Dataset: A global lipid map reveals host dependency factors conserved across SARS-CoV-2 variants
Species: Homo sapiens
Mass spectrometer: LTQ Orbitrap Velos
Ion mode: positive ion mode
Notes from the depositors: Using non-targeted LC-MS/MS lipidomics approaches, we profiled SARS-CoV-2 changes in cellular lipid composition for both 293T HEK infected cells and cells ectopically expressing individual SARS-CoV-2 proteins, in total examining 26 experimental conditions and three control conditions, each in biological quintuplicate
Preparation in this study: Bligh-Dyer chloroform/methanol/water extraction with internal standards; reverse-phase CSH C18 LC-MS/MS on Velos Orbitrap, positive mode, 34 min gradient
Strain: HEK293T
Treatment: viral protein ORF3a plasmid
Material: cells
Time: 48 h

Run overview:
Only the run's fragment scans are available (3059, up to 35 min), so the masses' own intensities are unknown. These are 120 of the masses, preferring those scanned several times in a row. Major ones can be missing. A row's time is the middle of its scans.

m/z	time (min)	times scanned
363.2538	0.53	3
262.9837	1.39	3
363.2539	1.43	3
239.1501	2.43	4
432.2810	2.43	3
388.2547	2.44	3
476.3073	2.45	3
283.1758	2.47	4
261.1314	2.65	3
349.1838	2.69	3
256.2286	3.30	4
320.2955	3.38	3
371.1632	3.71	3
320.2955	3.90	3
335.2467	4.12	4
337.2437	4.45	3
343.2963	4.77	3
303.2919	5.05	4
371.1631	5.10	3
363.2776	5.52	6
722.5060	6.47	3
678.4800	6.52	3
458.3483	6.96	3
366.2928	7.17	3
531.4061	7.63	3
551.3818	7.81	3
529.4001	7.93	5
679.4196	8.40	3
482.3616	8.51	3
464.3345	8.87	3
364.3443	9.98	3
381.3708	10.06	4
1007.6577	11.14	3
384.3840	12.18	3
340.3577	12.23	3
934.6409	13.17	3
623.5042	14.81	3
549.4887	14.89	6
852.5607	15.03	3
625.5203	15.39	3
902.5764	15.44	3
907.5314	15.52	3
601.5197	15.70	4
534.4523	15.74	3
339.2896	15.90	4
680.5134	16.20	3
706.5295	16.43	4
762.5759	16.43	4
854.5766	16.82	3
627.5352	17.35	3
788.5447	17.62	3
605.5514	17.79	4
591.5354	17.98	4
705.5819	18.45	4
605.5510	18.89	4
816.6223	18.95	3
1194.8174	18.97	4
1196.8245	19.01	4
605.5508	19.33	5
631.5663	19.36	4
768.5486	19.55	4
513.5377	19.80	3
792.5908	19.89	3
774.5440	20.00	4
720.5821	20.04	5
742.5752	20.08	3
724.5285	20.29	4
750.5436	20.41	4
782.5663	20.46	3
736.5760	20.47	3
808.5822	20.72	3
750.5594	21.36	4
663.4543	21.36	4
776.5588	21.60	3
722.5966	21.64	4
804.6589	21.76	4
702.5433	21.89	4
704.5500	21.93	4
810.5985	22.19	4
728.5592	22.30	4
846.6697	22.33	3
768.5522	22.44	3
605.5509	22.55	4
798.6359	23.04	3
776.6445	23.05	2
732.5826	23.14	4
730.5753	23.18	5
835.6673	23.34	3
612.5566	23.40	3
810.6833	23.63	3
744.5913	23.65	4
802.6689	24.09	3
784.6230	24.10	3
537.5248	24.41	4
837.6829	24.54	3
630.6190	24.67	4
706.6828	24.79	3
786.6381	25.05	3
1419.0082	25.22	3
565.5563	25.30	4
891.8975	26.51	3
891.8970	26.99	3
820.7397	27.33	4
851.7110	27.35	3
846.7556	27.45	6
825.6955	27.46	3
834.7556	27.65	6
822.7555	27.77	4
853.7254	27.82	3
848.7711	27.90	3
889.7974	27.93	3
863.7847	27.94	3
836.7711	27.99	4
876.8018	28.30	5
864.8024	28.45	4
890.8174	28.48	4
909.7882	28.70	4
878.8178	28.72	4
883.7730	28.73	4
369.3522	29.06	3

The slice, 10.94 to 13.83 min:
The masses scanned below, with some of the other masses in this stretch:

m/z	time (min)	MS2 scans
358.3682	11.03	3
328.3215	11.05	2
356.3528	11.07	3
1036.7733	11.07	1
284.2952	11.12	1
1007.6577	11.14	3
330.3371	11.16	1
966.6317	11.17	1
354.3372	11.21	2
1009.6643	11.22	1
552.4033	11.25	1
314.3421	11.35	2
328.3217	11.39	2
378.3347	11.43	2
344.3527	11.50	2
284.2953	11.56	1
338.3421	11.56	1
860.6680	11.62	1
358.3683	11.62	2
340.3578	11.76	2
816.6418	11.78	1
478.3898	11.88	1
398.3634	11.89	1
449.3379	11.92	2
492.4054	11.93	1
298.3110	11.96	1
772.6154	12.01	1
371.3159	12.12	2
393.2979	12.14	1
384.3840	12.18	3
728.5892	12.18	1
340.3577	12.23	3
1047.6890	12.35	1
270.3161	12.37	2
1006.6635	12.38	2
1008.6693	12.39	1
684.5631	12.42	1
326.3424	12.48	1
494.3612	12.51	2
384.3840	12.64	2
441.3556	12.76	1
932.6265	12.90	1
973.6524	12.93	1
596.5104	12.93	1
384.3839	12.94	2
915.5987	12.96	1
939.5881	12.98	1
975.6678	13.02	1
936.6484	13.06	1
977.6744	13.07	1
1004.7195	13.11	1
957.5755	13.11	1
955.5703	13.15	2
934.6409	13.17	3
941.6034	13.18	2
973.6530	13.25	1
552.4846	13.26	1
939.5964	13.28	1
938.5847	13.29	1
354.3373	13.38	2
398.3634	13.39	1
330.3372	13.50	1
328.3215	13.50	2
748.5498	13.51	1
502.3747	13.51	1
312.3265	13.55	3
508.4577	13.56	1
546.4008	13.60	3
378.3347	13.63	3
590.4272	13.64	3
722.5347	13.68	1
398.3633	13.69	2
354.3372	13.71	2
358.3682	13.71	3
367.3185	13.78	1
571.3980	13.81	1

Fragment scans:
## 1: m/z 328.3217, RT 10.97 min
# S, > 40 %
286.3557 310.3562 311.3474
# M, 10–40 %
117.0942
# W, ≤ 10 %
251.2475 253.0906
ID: Ion formula C20H42NO2+; adduct and structure open. A better scan would help confirm this. Some main peaks are unassigned, so the spectrum may be mixed.

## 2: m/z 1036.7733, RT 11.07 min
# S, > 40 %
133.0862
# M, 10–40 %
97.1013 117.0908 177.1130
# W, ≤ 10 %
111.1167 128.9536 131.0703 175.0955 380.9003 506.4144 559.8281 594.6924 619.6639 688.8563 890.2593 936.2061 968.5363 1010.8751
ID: Small ions: 133.0862 C6H13O3+, 131.0703 C6H11O3+, 117.0908 C6H13O2+, 111.1167 C8H15+, 97.1013 C7H13+. Possible markers: 133.0862 (polyethylene glycol unit). Formula: undetermined. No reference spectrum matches.

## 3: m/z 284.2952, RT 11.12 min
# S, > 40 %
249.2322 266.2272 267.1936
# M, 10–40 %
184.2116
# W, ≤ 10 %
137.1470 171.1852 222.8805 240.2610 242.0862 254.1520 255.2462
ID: Ion formula C18H38NO+; adduct and structure open. Some main peaks are unassigned, so the spectrum may be mixed.

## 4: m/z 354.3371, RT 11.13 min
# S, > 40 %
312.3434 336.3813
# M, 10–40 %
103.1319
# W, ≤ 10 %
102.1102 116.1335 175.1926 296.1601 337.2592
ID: Ion formula C22H44NO2+; adduct and structure open. A better scan would help confirm this. Some main peaks are unassigned, so the spectrum may be mixed.

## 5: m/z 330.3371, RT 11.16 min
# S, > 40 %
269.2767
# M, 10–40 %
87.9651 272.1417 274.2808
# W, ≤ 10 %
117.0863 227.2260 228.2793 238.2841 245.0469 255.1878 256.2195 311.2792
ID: Best ion formula, uncertain: C20H44NO2+. Some main peaks are unassigned, so the spectrum may be mixed.

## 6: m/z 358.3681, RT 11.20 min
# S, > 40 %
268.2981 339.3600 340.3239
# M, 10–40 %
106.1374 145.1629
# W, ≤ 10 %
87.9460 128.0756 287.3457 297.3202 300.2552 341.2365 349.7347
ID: Best ion formula, uncertain: C22H48NO2+.

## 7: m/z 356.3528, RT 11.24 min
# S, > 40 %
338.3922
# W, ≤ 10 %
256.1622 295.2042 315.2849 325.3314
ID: Best ion formula, uncertain: C22H46NO2+. Some main peaks are unassigned, so the spectrum may be mixed.

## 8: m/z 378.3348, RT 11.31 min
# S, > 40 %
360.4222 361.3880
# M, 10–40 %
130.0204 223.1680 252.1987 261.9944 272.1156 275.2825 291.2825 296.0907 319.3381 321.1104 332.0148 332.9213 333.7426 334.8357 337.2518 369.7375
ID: Ion formula C22H45NNaO2+; adduct and structure open. Another ion of the same compound would help confirm this. Some main peaks are unassigned, so the spectrum may be mixed.

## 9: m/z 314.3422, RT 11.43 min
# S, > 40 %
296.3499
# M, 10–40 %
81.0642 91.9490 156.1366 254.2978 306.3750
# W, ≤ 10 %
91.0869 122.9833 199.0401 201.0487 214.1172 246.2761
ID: Best ion formula, uncertain: C20H44NO+. A better scan would help confirm this. Some main peaks are unassigned, so the spectrum may be mixed.

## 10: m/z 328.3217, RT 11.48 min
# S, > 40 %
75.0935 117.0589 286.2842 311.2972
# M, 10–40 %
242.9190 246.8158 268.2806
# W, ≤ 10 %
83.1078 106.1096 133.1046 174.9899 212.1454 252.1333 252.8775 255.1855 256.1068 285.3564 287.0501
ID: Best ion formula, uncertain: C20H42NO2+. Some main peaks are unassigned, so the spectrum may be mixed.

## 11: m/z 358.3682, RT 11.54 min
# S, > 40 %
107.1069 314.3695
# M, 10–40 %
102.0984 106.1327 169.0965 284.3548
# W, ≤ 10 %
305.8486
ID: Best ion formula, uncertain: C22H48NO2+. Some main peaks are unassigned, so the spectrum may be mixed.

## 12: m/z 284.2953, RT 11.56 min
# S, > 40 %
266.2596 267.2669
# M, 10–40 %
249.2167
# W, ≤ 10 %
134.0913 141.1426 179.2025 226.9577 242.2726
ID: Best ion formula, uncertain: C18H38NO+. A better scan would help confirm this.

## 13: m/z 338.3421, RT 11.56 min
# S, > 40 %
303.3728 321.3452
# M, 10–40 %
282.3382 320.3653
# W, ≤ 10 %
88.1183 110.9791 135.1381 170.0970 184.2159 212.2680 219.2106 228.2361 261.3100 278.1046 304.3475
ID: Best ion formula, uncertain: C22H44NO+. Another ion of the same compound would help confirm this. Some main peaks are unassigned, so the spectrum may be mixed.

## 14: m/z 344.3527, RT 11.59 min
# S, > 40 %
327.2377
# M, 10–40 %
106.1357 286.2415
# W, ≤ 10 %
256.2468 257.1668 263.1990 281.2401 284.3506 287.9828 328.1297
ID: Best ion formula, uncertain: C21H46NO2+. Some main peaks are unassigned, so the spectrum may be mixed.

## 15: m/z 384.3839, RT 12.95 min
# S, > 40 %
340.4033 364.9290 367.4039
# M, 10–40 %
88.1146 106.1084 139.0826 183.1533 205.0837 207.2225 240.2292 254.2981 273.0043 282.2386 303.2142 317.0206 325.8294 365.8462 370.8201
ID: Best ion formula, uncertain: C24H50NO2+. Some main peaks are unassigned, so the spectrum may be mixed.

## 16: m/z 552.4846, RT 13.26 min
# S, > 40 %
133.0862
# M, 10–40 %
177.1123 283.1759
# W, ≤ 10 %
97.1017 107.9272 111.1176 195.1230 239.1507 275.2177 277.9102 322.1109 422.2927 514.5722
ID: Tentatively CCCCCCCCCCCCCCCCCCOCCOCCOCCOCCOCCOCCO or a related isomer (C30H62O7, [M+NH4]+). Class: Organooxygen compounds.
Fragment ions: 283.1759: C12H27O7+; 195.1230: C8H19O5+; 111.1176: C8H15+; 97.1017: C7H13+

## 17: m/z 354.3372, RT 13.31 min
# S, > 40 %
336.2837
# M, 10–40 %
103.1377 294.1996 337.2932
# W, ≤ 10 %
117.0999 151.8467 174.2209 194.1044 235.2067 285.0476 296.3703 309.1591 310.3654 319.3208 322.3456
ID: Best ion formula, uncertain: C22H44NO2+. Some main peaks are unassigned, so the spectrum may be mixed.

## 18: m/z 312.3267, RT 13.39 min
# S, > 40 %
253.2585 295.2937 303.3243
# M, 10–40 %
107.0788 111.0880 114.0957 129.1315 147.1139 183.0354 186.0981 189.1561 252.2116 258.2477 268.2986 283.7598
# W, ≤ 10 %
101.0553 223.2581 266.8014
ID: Best ion formula, uncertain: C20H42NO+. A better scan would help confirm this. Some main peaks are unassigned, so the spectrum may be mixed.

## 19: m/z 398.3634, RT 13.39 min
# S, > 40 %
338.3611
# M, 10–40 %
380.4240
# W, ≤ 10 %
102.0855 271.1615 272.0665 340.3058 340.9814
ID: Ion formula C24H48NO3+; adduct and structure open. A better scan would help confirm this.

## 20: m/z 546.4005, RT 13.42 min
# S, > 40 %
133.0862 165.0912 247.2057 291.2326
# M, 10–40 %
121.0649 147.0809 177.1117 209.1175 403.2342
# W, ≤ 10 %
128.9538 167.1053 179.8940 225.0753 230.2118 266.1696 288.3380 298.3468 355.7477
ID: Tentatively CCCCCCCCCc1ccc(OCCOCCOCCOCCOCCOCCOCCO)cc1 or a related isomer (C29H52O8, [M+NH4]+).
Possible structures for C29H52O8 [M+NH4]+ (probability): CCCCCCCCCc1ccc(OCCOCCOCCOCCOCCOCCOCCO)cc1 (21%); CCCCCCC(C)(C)c1ccc(OCCOCCOCCOCCOCCOCCOCCO)cc1 (17%); none of these (62%)
Fragment ions: 403.2342: C20H35O8+; 298.3468: C20H44N+; 291.2326: C19H31O2+; 247.2057: C17H27O+; 230.2118: C13H28NO2+; 225.0753: C11H13O5+; 209.1175: C12H17O3+; 165.0912: C10H13O2+; 147.0809: C10H11O+; 121.0649: C8H9O+

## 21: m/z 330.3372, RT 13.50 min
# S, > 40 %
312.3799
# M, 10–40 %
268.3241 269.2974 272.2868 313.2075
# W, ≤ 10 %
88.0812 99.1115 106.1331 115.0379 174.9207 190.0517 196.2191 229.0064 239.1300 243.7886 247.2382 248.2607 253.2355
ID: Best ion formula, uncertain: C20H44NO2+. Some main peaks are unassigned, so the spectrum may be mixed.

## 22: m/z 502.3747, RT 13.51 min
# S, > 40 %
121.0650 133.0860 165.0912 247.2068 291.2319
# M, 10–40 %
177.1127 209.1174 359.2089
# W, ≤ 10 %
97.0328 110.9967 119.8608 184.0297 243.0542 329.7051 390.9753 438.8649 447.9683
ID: Tentatively CCCCCCCCCc1ccc(OCCOCCOCCOCCOCCOCCO)cc1 or a related isomer (C27H48O7, [M+NH4]+). Class: Benzene and substituted derivatives.
Possible structures for C27H48O7 [M+NH4]+ (probability): CCCCCCCCCc1ccc(OCCOCCOCCOCCOCCOCCO)cc1 (37%); CCCCCCC(C)(C)c1ccc(OCCOCCOCCOCCOCCOCCO)cc1 (29%); CCC(C)CCC(CC)c1ccc(OCCOCCOCCOCCOCCOCCO)cc1 (4%); none of these (30%)
Fragment ions: 247.2068: C17H27O+; 209.1174: C12H17O3+; 165.0912: C10H13O2+; 121.0650: C8H9O+

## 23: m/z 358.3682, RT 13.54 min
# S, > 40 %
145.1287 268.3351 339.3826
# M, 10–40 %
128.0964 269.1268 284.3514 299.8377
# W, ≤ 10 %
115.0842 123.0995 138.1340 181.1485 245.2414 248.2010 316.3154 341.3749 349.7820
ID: Best ion formula, uncertain: C22H48NO2+.

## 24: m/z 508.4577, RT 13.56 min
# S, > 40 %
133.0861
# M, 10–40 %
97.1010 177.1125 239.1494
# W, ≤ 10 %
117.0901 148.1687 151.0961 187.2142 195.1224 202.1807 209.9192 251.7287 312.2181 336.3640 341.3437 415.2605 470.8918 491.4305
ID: Tentatively 2-[2-[2-[2-(2-octadecoxyethoxy)ethoxy]ethoxy]ethoxy]ethanol, CCCCCCCCCCCCCCCCCCOCCOCCOCCOCCOCCO or a related isomer (C28H58O6, [M+NH4]+). Class: Organooxygen compounds.
Fragment ions: 491.4305: C28H59O6+; 239.1494: C10H23O6+; 202.1807: C11H24NO2+; 195.1224: C8H19O5+; 97.1010: C7H13+

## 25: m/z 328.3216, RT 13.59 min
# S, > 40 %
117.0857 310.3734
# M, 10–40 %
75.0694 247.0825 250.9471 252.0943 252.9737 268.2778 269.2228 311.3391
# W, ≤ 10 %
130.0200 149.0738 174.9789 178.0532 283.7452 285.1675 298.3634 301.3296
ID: Best ion formula, uncertain: C20H42NO2+. Some main peaks are unassigned, so the spectrum may be mixed.

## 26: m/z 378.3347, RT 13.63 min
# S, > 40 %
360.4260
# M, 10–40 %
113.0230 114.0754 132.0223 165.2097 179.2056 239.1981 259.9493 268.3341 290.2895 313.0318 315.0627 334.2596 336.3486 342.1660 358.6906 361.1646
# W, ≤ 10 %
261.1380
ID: Best ion formula, uncertain: C22H45NNaO2+. Another ion of the same compound would help confirm this. Some main peaks are unassigned, so the spectrum may be mixed.

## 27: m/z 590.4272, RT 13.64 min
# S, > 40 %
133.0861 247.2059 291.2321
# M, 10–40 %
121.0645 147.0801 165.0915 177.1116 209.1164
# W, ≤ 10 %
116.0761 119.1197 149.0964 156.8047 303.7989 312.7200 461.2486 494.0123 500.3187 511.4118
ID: Tentatively CCCCCCCCCc1ccc(OCCOCCOCCOCCOCCOCCOCCOCCO)cc1 or a related isomer (C31H56O9, [M+NH4]+).
Possible structures for C31H56O9 [M+NH4]+ (probability): CCCCCCCCCc1ccc(OCCOCCOCCOCCOCCOCCOCCOCCO)cc1 (33%); CCC(C)CCC(CC)c1ccc(OCCOCCOCCOCCOCCOCCOCCOCCO)cc1 (4%); CCCCCCC(C)(C)c1ccc(OCCOCCOCCOCCOCCOCCOCCOCCO)cc1 (4%); CCCCC(CCCC)c1ccc(OCCOCCOCCOCCOCCOCCOCCOCCO)cc1 (3%); none of these (56%)
Fragment ions: 291.2321: C19H31O2+; 247.2059: C17H27O+; 165.0915: C10H13O2+; 149.0964: C10H13O+; 147.0801: C10H11O+; 121.0645: C8H9O+

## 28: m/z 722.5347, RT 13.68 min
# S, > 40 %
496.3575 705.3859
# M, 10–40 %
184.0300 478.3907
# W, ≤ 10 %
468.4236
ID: Best ion formula, uncertain: C38H77NO9P+. A better scan would help confirm this.

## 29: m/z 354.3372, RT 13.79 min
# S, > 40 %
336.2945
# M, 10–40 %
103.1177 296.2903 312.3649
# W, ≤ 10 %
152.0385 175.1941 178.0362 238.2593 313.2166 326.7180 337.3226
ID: Best ion formula, uncertain: C22H44NO2+. Some main peaks are unassigned, so the spectrum may be mixed.

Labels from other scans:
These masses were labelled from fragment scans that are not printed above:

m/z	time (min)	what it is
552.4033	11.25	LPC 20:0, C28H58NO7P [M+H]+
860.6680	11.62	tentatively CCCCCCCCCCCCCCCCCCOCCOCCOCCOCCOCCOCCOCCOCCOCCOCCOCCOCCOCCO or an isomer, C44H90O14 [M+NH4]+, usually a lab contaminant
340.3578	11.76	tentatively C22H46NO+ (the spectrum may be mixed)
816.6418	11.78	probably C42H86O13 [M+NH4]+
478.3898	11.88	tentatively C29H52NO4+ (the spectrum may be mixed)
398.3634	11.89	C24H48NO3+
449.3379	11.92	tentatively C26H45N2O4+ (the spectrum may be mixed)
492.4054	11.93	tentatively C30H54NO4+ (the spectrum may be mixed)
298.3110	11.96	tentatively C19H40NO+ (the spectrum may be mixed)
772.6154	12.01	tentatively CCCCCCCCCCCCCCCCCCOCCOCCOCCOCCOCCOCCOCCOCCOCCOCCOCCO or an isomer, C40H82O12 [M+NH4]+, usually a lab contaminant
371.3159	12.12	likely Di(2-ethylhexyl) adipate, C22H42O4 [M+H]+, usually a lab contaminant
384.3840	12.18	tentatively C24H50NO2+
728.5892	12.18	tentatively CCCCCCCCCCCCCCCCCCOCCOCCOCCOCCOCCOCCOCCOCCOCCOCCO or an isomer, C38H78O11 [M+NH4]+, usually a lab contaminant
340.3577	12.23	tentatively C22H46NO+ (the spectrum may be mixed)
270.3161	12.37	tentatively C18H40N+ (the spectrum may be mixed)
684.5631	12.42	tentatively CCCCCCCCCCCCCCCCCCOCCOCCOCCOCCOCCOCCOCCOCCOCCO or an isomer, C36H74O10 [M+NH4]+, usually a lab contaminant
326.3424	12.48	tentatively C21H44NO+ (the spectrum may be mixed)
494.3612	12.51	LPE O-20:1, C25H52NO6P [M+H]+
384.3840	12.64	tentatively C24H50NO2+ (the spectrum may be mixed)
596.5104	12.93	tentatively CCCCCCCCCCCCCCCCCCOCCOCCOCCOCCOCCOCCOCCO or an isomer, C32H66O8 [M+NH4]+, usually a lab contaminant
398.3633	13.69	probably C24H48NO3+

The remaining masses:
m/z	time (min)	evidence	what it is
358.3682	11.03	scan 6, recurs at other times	tentatively C22H48NO2+ (perhaps background, or a peak's tail)
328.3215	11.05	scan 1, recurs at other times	probably C20H42NO2+ (the spectrum may be mixed) (perhaps background, or a peak's tail)
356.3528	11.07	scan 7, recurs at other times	tentatively C22H46NO2+ (the spectrum may be mixed) (perhaps background, or a peak's tail)
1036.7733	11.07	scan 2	unknown
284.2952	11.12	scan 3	probably C18H38NO+ (the spectrum may be mixed)
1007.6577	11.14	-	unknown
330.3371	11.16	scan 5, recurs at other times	tentatively C20H44NO2+ (the spectrum may be mixed) (perhaps background, or a peak's tail)
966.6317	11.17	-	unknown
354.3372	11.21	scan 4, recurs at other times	probably C22H44NO2+ (the spectrum may be mixed) (perhaps background, or a peak's tail)
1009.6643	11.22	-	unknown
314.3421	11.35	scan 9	tentatively C20H44NO+ (the spectrum may be mixed)
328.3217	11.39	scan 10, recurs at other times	tentatively C20H42NO2+ (the spectrum may be mixed) (perhaps background, or a peak's tail)
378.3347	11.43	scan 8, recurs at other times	probably C22H45NNaO2+ (the spectrum may be mixed) (perhaps background, or a peak's tail)
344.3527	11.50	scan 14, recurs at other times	tentatively C21H46NO2+ (the spectrum may be mixed) (perhaps background, or a peak's tail)
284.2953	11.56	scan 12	tentatively C18H38NO+
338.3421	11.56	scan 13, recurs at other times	tentatively C22H44NO+ (the spectrum may be mixed) (perhaps background, or a peak's tail)
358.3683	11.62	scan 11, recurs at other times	tentatively C22H48NO2+ (the spectrum may be mixed) (perhaps background, or a peak's tail)
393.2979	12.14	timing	probably [M+Na]+ of the molecule that gives 371.3159 (likely Di(2-ethylhexyl) adipate), usually a lab contaminant
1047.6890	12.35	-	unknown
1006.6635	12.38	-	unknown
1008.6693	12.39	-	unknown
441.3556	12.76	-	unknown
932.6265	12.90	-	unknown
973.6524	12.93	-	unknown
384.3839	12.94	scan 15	tentatively C24H50NO2+ (the spectrum may be mixed)
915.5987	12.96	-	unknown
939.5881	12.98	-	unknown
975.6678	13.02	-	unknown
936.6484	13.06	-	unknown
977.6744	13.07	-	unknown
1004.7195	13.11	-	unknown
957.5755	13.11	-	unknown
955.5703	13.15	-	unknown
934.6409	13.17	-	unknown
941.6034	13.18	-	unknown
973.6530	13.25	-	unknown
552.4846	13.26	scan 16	tentatively CCCCCCCCCCCCCCCCCCOCCOCCOCCOCCOCCOCCO or an isomer, C30H62O7 [M+NH4]+, usually a lab contaminant
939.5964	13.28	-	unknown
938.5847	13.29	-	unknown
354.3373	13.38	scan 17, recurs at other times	tentatively C22H44NO2+ (the spectrum may be mixed) (perhaps background, or a peak's tail)
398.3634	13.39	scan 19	probably C24H48NO3+
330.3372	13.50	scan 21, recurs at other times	tentatively C20H44NO2+ (the spectrum may be mixed) (perhaps background, or a peak's tail)
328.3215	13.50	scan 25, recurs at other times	tentatively C20H42NO2+ (the spectrum may be mixed) (perhaps background, or a peak's tail)
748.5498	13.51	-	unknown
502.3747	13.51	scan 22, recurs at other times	tentatively CCCCCCCCCc1ccc(OCCOCCOCCOCCOCCOCCO)cc1 or an isomer, C27H48O7 [M+NH4]+, usually a lab contaminant (perhaps background, or a peak's tail)
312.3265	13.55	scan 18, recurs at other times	tentatively C20H42NO+ (the spectrum may be mixed) (perhaps background, or a peak's tail)
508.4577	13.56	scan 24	tentatively 2-[2-[2-[2-(2-octadecoxyethoxy)ethoxy]ethoxy]ethoxy]ethanol or an isomer, C28H58O6 [M+NH4]+, usually a lab contaminant
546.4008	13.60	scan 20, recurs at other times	tentatively CCCCCCCCCc1ccc(OCCOCCOCCOCCOCCOCCOCCO)cc1 or an isomer, C29H52O8 [M+NH4]+, usually a lab contaminant (perhaps background, or a peak's tail)
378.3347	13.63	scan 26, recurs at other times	tentatively C22H45NNaO2+ (the spectrum may be mixed) (perhaps background, or a peak's tail)
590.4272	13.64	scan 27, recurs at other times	tentatively CCCCCCCCCc1ccc(OCCOCCOCCOCCOCCOCCOCCOCCO)cc1 or an isomer, C31H56O9 [M+NH4]+, usually a lab contaminant (perhaps background, or a peak's tail)
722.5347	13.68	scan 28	tentatively C38H77NO9P+
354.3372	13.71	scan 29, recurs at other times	tentatively C22H44NO2+ (the spectrum may be mixed) (perhaps background, or a peak's tail)
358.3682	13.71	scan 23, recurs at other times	tentatively C22H48NO2+ (perhaps background, or a peak's tail)
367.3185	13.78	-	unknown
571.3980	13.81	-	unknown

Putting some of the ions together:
- At 12.12 min, 2 masses probably come from one molecule, likely Di(2-ethylhexyl) adipate (C22H42O4), usually a lab contaminant: 371.3159 [M+H]+ and 393.2979 [M+Na]+.